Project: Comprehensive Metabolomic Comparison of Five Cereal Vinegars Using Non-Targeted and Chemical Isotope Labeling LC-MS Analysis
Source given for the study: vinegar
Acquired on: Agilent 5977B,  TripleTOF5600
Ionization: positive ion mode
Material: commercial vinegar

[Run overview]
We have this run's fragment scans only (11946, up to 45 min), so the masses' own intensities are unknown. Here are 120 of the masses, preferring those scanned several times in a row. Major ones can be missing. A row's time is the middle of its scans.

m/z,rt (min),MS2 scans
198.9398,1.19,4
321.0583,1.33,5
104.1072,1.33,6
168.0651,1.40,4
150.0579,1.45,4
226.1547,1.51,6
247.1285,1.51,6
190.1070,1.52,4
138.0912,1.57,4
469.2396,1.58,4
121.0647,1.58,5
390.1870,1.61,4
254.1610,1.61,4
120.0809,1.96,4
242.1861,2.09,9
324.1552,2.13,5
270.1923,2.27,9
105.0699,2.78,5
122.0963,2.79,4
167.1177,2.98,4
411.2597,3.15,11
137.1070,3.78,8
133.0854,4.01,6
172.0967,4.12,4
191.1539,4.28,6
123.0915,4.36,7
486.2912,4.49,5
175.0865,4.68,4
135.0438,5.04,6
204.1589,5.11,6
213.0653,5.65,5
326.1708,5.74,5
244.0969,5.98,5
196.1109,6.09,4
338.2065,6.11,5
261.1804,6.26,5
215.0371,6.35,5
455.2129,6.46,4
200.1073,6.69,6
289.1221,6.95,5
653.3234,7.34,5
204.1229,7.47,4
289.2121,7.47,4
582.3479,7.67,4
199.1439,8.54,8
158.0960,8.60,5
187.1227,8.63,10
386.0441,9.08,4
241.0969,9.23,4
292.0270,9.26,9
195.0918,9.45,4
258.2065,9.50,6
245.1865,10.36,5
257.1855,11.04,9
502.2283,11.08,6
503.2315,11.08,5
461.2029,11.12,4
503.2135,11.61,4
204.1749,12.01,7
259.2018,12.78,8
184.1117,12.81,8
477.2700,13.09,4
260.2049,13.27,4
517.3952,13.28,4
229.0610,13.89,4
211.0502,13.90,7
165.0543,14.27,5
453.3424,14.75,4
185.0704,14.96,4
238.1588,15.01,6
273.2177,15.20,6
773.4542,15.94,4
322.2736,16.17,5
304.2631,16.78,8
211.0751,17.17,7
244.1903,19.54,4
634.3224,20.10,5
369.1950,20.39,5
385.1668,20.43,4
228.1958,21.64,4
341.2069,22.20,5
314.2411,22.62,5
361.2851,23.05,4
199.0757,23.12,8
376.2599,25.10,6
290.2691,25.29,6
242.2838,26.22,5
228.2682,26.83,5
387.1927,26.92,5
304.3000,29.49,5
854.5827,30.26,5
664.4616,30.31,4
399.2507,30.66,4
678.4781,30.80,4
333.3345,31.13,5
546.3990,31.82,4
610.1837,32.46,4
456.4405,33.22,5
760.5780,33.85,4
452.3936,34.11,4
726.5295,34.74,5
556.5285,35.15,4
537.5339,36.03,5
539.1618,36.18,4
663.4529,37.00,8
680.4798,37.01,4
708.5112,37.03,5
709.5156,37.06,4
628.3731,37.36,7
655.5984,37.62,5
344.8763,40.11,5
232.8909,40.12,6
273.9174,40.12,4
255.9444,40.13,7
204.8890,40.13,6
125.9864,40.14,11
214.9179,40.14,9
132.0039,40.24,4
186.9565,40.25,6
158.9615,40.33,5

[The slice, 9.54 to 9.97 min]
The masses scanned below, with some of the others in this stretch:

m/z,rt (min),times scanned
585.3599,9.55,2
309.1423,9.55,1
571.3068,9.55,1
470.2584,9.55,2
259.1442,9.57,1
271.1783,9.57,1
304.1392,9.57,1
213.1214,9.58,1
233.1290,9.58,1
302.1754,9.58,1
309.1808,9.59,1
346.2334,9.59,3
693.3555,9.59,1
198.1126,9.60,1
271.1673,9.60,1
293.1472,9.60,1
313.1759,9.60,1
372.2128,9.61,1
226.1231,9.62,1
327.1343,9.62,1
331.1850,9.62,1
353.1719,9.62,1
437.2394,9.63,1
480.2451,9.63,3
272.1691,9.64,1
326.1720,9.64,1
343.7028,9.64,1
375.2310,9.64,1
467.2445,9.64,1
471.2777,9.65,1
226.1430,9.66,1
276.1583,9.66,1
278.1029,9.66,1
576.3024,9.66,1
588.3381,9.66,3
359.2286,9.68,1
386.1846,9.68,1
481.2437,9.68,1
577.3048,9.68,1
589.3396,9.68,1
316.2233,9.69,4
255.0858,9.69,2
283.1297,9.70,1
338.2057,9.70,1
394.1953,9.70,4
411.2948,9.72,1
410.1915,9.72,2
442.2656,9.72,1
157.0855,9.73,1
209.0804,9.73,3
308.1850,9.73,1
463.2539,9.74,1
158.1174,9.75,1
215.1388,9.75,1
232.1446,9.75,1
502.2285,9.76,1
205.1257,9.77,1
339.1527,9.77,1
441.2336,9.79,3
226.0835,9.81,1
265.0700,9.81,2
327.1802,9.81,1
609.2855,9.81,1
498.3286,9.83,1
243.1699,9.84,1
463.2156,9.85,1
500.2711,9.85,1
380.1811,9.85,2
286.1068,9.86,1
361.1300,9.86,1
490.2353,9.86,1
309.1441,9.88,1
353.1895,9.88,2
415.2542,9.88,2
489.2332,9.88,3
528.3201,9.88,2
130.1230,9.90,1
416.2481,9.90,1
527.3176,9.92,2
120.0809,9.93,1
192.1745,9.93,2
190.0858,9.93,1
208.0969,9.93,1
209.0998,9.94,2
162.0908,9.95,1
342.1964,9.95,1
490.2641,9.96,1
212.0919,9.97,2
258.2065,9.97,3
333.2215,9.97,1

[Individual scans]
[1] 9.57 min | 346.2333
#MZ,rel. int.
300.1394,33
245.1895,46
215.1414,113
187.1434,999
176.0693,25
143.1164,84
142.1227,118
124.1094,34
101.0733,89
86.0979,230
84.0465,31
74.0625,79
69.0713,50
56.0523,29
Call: [M+H]+ of C16H31N3O5; a weak lead is Thr-Ile-Leu, CCC(C)C(NC(=O)C(N)C(C)O)C(=O)NC(CC(C)C)C(=O)O or something close to it. A better scan would help confirm this.
Possible structures for C16H31N3O5 [M+H]+ (probability):
Thr-Ile-Leu, CCC(C)C(NC(=O)C(N)C(C)O)C(=O)NC(CC(C)C)C(=O)O, p=0.08
Thr-Ile-Ile, CCC(C)C(NC(=O)C(NC(=O)C(N)C(C)O)C(C)CC)C(=O)O, p=0.04
Thr-Leu-Leu, CC(C)CC(NC(=O)C(CC(C)C)NC(=O)C(N)C(C)O)C(=O)O, p=0.04
Thr-Leu-Ile, CCC(C)C(NC(=O)C(CC(C)C)NC(=O)C(N)C(C)O)C(=O)O, p=0.04
other, p=0.80
Peak assignments:
142.1227 = C8H16NO+
187.1434 = C9H19N2O2+
215.1414 = C13H17N3+•

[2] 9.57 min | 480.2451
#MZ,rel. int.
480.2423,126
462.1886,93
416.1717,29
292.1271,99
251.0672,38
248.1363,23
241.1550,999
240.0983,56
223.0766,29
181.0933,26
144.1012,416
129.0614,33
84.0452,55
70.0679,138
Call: Ion C22H34N5O7+, likely [M+H]+ of C22H33N5O7; structure open.
Peak assignments:
84.0452 = C4H6NO+
240.0983 = C10H14N3O4+
241.1550 = C12H21N2O3+
480.2423 = precursor

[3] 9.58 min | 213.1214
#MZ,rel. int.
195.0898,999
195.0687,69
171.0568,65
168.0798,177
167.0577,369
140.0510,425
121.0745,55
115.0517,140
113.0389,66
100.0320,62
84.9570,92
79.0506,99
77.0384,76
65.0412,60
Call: By mass alone: 77.0384 C6H5+.

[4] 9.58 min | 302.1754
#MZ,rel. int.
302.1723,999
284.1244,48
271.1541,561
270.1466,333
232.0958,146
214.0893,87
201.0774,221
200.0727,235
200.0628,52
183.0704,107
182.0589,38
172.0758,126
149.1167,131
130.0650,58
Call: By mass alone: 149.1167 C7H17O3+, 130.0650 C9H8N+.

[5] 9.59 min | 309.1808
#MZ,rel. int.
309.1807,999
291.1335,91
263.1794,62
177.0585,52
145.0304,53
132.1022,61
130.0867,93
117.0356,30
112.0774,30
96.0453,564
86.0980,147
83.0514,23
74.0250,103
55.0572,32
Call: Formula candidates: C16H25N2O4+, score 0.08. By mass alone: 96.0453 C5H6NO+.

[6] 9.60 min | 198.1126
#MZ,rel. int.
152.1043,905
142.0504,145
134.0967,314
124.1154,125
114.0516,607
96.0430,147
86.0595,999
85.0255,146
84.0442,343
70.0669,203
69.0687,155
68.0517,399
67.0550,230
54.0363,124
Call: Best ion formula, uncertain: C10H16NO3+. This spectrum alone may not be enough to confirm it.

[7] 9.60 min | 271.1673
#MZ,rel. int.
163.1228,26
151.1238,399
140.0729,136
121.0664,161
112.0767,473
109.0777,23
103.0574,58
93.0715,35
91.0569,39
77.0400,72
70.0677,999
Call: By mass alone: 151.1238 C9H15N2+, 112.0767 C6H10NO+.

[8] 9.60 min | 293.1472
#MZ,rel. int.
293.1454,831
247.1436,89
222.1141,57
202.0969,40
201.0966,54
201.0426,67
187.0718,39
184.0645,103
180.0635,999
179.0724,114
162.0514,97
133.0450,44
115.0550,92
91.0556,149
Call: Best ion formula, uncertain: C13H22N2NaO4+.
Peak assignments:
91.0556 = C7H7+
115.0550 = C9H7+
180.0635 = C7H11NNaO3+
222.1141 = C12H16NO3+
247.1436 = C12H20N2NaO2+ (loss of CH2O2)
293.1454 = precursor

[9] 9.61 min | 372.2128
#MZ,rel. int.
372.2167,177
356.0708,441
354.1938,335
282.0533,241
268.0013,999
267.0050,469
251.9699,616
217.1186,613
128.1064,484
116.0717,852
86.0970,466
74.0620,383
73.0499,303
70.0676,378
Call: Ion C17H30N3O6+, likely [M+H]+ of C17H29N3O6; structure open. Some main peaks are unassigned, so the spectrum may be mixed.

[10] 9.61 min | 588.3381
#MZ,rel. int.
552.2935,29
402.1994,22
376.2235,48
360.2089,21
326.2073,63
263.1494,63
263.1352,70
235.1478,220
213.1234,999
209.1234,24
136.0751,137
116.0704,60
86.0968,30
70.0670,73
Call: Ion C30H46N5O7+, likely [M+H]+ of C30H45N5O7; structure open.
Possible structures for C30H45N5O7 [M+H]+ (probability):
CCC(C)C(NC(=O)C(NC(=O)C(N)Cc1ccc(O)cc1)C(C)C)C(=O)N1CCCC1C(=O)N1CCCC1C(=O)O (in silico), p=0.14
CC(C)CC(NC(=O)C(NC(=O)C(N)Cc1ccc(O)cc1)C(C)C)C(=O)N1CCCC1C(=O)N1CCCC1C(=O)O (in silico), p=0.07
other, p=0.79
Peak assignments:
116.0704 = C5H10NO2+
136.0751 = C8H10NO+
213.1234 = C10H17N2O3+
235.1478 = C18H19+
263.1352 = C9H19N4O5+
326.2073 = C16H28N3O4+
376.2235 = C20H30N3O4+

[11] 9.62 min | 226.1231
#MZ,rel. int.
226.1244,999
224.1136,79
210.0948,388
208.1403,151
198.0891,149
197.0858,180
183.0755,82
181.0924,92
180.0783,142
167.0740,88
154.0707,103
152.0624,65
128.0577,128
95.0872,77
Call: Ion C15H16NO+, likely [M+H]+ of C15H15NO; structure open. Some main peaks are unassigned, so the spectrum may be mixed.

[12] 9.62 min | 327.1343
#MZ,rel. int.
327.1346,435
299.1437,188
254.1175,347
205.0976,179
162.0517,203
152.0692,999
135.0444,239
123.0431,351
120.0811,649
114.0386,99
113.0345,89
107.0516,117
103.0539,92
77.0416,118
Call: By mass alone: 120.0811 C8H10N+, 113.0345 C4H5N2O2+, 103.0539 C8H7+. Commonly read as 120.0811 (phenylalanine immonium), though other structures fit.

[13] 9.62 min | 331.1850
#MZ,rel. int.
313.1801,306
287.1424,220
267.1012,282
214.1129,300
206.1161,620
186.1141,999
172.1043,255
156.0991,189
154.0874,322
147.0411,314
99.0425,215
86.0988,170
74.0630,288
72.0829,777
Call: No confident match or formula.

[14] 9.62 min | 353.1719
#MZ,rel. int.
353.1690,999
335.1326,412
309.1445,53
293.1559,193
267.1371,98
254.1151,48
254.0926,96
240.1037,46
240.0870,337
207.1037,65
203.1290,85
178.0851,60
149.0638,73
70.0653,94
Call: By mass alone: 70.0653 C4H8N+. Commonly read as 70.0653 (proline immonium), though other structures fit.

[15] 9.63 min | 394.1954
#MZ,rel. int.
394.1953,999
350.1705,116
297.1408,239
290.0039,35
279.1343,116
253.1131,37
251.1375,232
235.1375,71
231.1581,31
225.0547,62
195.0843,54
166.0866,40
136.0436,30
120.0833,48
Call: Ion C17H29N3NaO6+, likely [M+Na]+ of C17H29N3O6; structure open. Class: Carboxylic acids and derivatives. This ion alone may not settle the call.
Peak assignments:
166.0866 = C9H12NO2+
251.1375 = C11H20N2NaO3+
279.1343 = C14H19N2O4+
297.1408 = C12H22N2NaO5+ (loss of C5H7NO)
394.1953 = precursor

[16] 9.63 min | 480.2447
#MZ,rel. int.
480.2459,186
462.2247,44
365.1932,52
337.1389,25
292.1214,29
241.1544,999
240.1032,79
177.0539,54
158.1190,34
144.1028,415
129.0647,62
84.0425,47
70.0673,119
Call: Ion C22H34N5O7+, likely [M+H]+ of C22H33N5O7; structure open.
Peak assignments:
144.1028 = C7H14NO2+
240.1032 = C15H14NO2+
241.1544 = C12H21N2O3+
480.2459 = precursor

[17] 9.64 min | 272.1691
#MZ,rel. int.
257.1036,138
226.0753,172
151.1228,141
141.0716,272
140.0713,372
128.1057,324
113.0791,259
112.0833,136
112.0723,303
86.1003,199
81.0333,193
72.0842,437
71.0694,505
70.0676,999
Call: No confident match or formula.

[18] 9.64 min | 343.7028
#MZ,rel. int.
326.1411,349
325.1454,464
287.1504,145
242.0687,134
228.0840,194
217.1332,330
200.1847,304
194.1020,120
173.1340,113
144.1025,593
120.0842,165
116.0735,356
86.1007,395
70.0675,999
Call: Unknown.

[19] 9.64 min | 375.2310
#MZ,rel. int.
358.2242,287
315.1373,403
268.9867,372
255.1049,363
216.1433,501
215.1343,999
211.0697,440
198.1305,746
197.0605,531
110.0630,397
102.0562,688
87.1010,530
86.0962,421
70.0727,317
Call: By mass alone: 102.0562 C4H8NO2+, 86.0962 C5H12N+. Commonly read as 86.0962 (leucine or isoleucine immonium), though other structures fit.

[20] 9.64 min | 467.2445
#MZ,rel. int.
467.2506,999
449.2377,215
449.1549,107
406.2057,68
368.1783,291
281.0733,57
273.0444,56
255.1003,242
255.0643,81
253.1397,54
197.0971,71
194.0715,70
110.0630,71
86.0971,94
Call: Ion C20H36N4NaO7+, likely [M+Na]+ of C20H36N4O7; structure open. Class: Polypeptides. This ion alone may not settle the call.
Peak assignments:
86.0971 = C5H12N+
194.0715 = C12H8N3+
197.0971 = C14H13O+
253.1397 = C9H21N2O6+
273.0444 = C6H10N4NaO7+
281.0733 = C10H14N2NaO6+
368.1783 = C15H27N3NaO6+ (loss of C5H9NO)
406.2057 = C19H31N2NaO6+•
449.2377 = C20H34N4NaO6+ (loss of H2O)
467.2506 = precursor

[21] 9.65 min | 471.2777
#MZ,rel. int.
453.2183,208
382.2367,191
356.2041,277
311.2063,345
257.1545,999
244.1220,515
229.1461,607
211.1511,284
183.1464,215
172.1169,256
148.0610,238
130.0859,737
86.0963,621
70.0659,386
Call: By mass alone: 86.0963 C5H12N+, 70.0659 C4H8N+. Commonly read as 86.0963 (leucine or isoleucine immonium), 70.0659 (proline immonium), though other structures fit.

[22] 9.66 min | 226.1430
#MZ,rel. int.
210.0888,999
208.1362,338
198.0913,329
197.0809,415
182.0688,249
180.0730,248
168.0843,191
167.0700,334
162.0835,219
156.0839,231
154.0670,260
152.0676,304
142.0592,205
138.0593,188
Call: Best ion formula, uncertain: C12H20NO3+. Some main peaks are unassigned, so the spectrum may be mixed.

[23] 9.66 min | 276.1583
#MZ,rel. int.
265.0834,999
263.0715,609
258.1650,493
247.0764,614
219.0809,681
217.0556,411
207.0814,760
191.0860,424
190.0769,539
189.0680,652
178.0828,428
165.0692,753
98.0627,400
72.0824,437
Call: Not annotated.

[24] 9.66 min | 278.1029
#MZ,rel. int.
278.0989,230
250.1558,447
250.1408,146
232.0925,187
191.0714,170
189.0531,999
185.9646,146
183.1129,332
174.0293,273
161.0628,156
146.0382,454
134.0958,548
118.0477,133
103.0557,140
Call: Not annotated.

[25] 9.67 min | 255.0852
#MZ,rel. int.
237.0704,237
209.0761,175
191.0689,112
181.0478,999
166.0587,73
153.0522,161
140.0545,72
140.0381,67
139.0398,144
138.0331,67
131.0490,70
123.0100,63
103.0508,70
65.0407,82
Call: Best ion formula, uncertain: C12H15O6+.

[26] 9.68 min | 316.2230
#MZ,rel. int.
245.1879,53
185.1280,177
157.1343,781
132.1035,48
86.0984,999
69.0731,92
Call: Composition C15H30N3O4+; not identified further. A better scan would help confirm this. Some main peaks are unassigned, so the spectrum may be mixed.

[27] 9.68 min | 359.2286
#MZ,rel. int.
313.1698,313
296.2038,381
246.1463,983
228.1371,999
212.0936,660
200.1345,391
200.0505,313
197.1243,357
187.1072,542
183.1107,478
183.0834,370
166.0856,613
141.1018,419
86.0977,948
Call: Best ion formula, uncertain: C16H31N4O5+.
Possible structures for C16H30N4O5 [M+H]+ (probability):
Leu-Asn-Ile, CCC(C)C(NC(=O)C(CC(N)=O)NC(=O)C(N)CC(C)C)C(=O)O, p=0.13
Ile-Asn-Leu, CCC(C)C(N)C(=O)NC(CC(N)=O)C(=O)NC(CC(C)C)C(=O)O, p=0.11
Ile-Asn-Ile, CCC(C)C(N)C(=O)NC(CC(N)=O)C(=O)NC(C(=O)O)C(C)CC, p=0.09
Leu-Asn-Leu, CC(C)CC(N)C(=O)NC(CC(N)=O)C(=O)NC(CC(C)C)C(=O)O, p=0.06
other, p=0.61
Peak assignments:
86.0977 = C5H12N+
141.1018 = C7H13N2O+
187.1072 = C8H15N2O3+
197.1243 = C5H17N4O4+
212.0936 = C10H14NO4+
246.1463 = C10H20N3O4+

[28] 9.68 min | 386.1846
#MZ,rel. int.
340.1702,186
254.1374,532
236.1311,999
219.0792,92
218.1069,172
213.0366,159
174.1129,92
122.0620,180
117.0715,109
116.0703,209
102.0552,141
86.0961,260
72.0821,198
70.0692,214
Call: By mass alone: 116.0703 C5H10NO2+, 102.0552 C4H8NO2+, 86.0961 C5H12N+, 72.0821 C4H10N+. Commonly read as 86.0961 (leucine or isoleucine immonium), though other structures fit.

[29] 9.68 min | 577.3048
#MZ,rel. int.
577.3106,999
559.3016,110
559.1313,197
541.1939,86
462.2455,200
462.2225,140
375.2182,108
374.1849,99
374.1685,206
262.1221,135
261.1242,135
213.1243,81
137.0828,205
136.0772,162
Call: By mass alone: 136.0772 C8H10NO+. Commonly read as 136.0772 (tyrosine immonium), though other structures fit.

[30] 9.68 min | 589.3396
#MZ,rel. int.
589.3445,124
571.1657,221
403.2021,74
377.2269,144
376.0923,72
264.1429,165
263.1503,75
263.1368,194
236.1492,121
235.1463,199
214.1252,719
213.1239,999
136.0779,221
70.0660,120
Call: Ion C30H46N5O7+, likely [M+H]+ of C30H45N5O7; structure open. What was isolated is the M+1 isotope of that ion.

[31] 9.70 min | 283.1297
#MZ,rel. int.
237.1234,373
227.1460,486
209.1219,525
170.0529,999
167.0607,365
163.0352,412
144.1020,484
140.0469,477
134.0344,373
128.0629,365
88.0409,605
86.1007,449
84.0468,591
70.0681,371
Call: No annotation.

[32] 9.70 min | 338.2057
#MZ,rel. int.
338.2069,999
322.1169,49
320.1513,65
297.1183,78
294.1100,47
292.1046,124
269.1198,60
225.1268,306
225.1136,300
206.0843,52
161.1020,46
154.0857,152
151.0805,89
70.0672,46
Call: Composition C15H29N3NaO4+; not identified further. This ion alone may not settle the call.

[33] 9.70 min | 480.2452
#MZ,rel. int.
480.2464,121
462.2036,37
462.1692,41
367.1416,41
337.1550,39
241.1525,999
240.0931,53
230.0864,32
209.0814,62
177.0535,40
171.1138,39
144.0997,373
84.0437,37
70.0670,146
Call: Ion C22H34N5O7+, likely [M+H]+ of C22H33N5O7; structure open.
Peak assignments:
240.0931 = C5H14N5O6+
241.1525 = C7H21N4O5+
367.1416 = C19H19N4O4+
480.2464 = precursor

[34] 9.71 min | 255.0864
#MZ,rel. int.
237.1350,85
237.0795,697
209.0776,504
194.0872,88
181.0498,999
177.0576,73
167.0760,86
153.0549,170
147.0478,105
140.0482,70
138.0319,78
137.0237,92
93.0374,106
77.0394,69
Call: Ion C12H15O6+, likely [M+H]+ of C12H14O6; structure open.

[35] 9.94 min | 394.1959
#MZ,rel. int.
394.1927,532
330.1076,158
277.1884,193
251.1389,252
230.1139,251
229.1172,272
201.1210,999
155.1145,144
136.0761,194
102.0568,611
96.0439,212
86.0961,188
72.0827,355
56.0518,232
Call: Best ion formula, uncertain: C19H28N3O6+.

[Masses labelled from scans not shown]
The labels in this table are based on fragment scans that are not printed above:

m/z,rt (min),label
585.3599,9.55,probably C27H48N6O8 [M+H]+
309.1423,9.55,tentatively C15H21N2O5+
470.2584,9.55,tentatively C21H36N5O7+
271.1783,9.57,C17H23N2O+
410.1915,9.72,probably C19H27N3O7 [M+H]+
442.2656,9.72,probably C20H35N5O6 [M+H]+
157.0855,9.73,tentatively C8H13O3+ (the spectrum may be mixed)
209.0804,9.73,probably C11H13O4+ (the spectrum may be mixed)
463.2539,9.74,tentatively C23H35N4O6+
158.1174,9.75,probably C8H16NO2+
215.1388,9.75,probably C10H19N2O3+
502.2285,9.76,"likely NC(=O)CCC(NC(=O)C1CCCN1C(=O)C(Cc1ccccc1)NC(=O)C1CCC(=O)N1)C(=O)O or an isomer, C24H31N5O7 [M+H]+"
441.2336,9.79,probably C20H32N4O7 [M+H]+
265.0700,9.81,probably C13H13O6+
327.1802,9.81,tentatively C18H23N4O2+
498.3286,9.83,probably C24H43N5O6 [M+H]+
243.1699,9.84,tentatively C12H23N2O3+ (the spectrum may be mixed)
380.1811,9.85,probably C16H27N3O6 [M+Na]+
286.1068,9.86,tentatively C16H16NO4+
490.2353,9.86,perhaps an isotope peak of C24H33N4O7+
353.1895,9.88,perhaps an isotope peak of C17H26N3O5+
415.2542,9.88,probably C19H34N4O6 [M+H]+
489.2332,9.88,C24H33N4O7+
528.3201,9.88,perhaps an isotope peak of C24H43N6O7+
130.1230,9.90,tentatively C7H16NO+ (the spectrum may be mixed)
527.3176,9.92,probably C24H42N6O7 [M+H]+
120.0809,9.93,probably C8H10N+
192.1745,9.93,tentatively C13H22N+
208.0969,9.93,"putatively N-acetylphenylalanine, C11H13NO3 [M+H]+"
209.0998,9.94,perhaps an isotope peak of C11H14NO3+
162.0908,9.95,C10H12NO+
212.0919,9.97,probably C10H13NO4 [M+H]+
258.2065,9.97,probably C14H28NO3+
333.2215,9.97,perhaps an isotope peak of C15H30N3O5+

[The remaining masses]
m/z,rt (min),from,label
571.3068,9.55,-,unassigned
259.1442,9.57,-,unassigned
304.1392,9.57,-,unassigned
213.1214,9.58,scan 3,unassigned
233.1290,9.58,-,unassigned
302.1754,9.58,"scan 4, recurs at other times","unassigned (perhaps background, or a peak's tail)"
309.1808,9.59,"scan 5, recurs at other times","unassigned (perhaps background, or a peak's tail)"
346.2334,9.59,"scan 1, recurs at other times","tentatively Thr-Ile-Leu or an isomer, C16H31N3O5 [M+H]+ (perhaps background, or a peak's tail)"
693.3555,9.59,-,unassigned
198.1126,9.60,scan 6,tentatively C10H16NO3+
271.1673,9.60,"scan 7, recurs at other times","unassigned (perhaps background, or a peak's tail)"
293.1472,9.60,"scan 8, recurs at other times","tentatively C13H22N2NaO4+ (perhaps background, or a peak's tail)"
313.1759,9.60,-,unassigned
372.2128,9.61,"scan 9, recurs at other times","probably C17H29N3O6 [M+H]+ (the spectrum may be mixed) (perhaps background, or a peak's tail)"
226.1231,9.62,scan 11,probably C15H15NO [M+H]+ (the spectrum may be mixed)
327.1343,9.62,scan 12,unassigned
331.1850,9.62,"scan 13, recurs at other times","unassigned (perhaps background, or a peak's tail)"
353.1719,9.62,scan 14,unassigned
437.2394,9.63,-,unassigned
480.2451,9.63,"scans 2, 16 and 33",probably C22H33N5O7 [M+H]+
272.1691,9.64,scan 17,unassigned
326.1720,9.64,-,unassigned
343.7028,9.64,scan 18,unassigned
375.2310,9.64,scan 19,unassigned
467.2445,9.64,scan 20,probably C20H36N4O7 [M+Na]+
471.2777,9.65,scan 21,unassigned
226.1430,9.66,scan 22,tentatively C12H20NO3+ (the spectrum may be mixed)
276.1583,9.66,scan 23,unassigned
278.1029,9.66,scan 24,unassigned
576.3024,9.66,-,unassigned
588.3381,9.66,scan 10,probably C30H45N5O7 [M+H]+
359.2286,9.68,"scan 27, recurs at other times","tentatively C16H31N4O5+ (perhaps background, or a peak's tail)"
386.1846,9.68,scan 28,unassigned
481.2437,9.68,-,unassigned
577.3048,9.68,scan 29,unassigned
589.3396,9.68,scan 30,perhaps an isotope peak of C30H46N5O7+
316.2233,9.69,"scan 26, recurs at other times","probably C15H30N3O4+ (the spectrum may be mixed) (perhaps background, or a peak's tail)"
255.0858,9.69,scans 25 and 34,probably C12H14O6 [M+H]+
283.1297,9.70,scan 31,unassigned
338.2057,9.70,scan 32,probably C15H29N3NaO4+
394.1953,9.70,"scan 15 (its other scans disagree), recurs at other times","probably C17H29N3O6 [M+Na]+ (perhaps background, or a peak's tail)"
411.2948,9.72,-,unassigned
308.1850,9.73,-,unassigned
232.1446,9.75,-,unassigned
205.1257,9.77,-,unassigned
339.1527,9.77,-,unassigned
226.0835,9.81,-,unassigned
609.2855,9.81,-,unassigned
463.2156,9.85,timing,probably [M+Na]+ of the molecule that gives 441.2336 (C20H32N4O7)
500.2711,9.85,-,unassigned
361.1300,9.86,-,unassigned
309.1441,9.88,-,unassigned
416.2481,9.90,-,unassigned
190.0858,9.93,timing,probably [M+H-H2O]+ of the molecule that gives 208.0969 (putatively N-acetylphenylalanine)
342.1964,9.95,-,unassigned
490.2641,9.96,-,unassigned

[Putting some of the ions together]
- At 9.79 min, 2 masses probably come from one molecule, C20H32N4O7: 441.2336 [M+H]+ and 463.2156 [M+Na]+.
- At 9.93 min, 2 masses probably come from one molecule, putatively N-acetylphenylalanine (C11H13NO3): 208.0969 [M+H]+ and 190.0858 [M+H-H2O]+.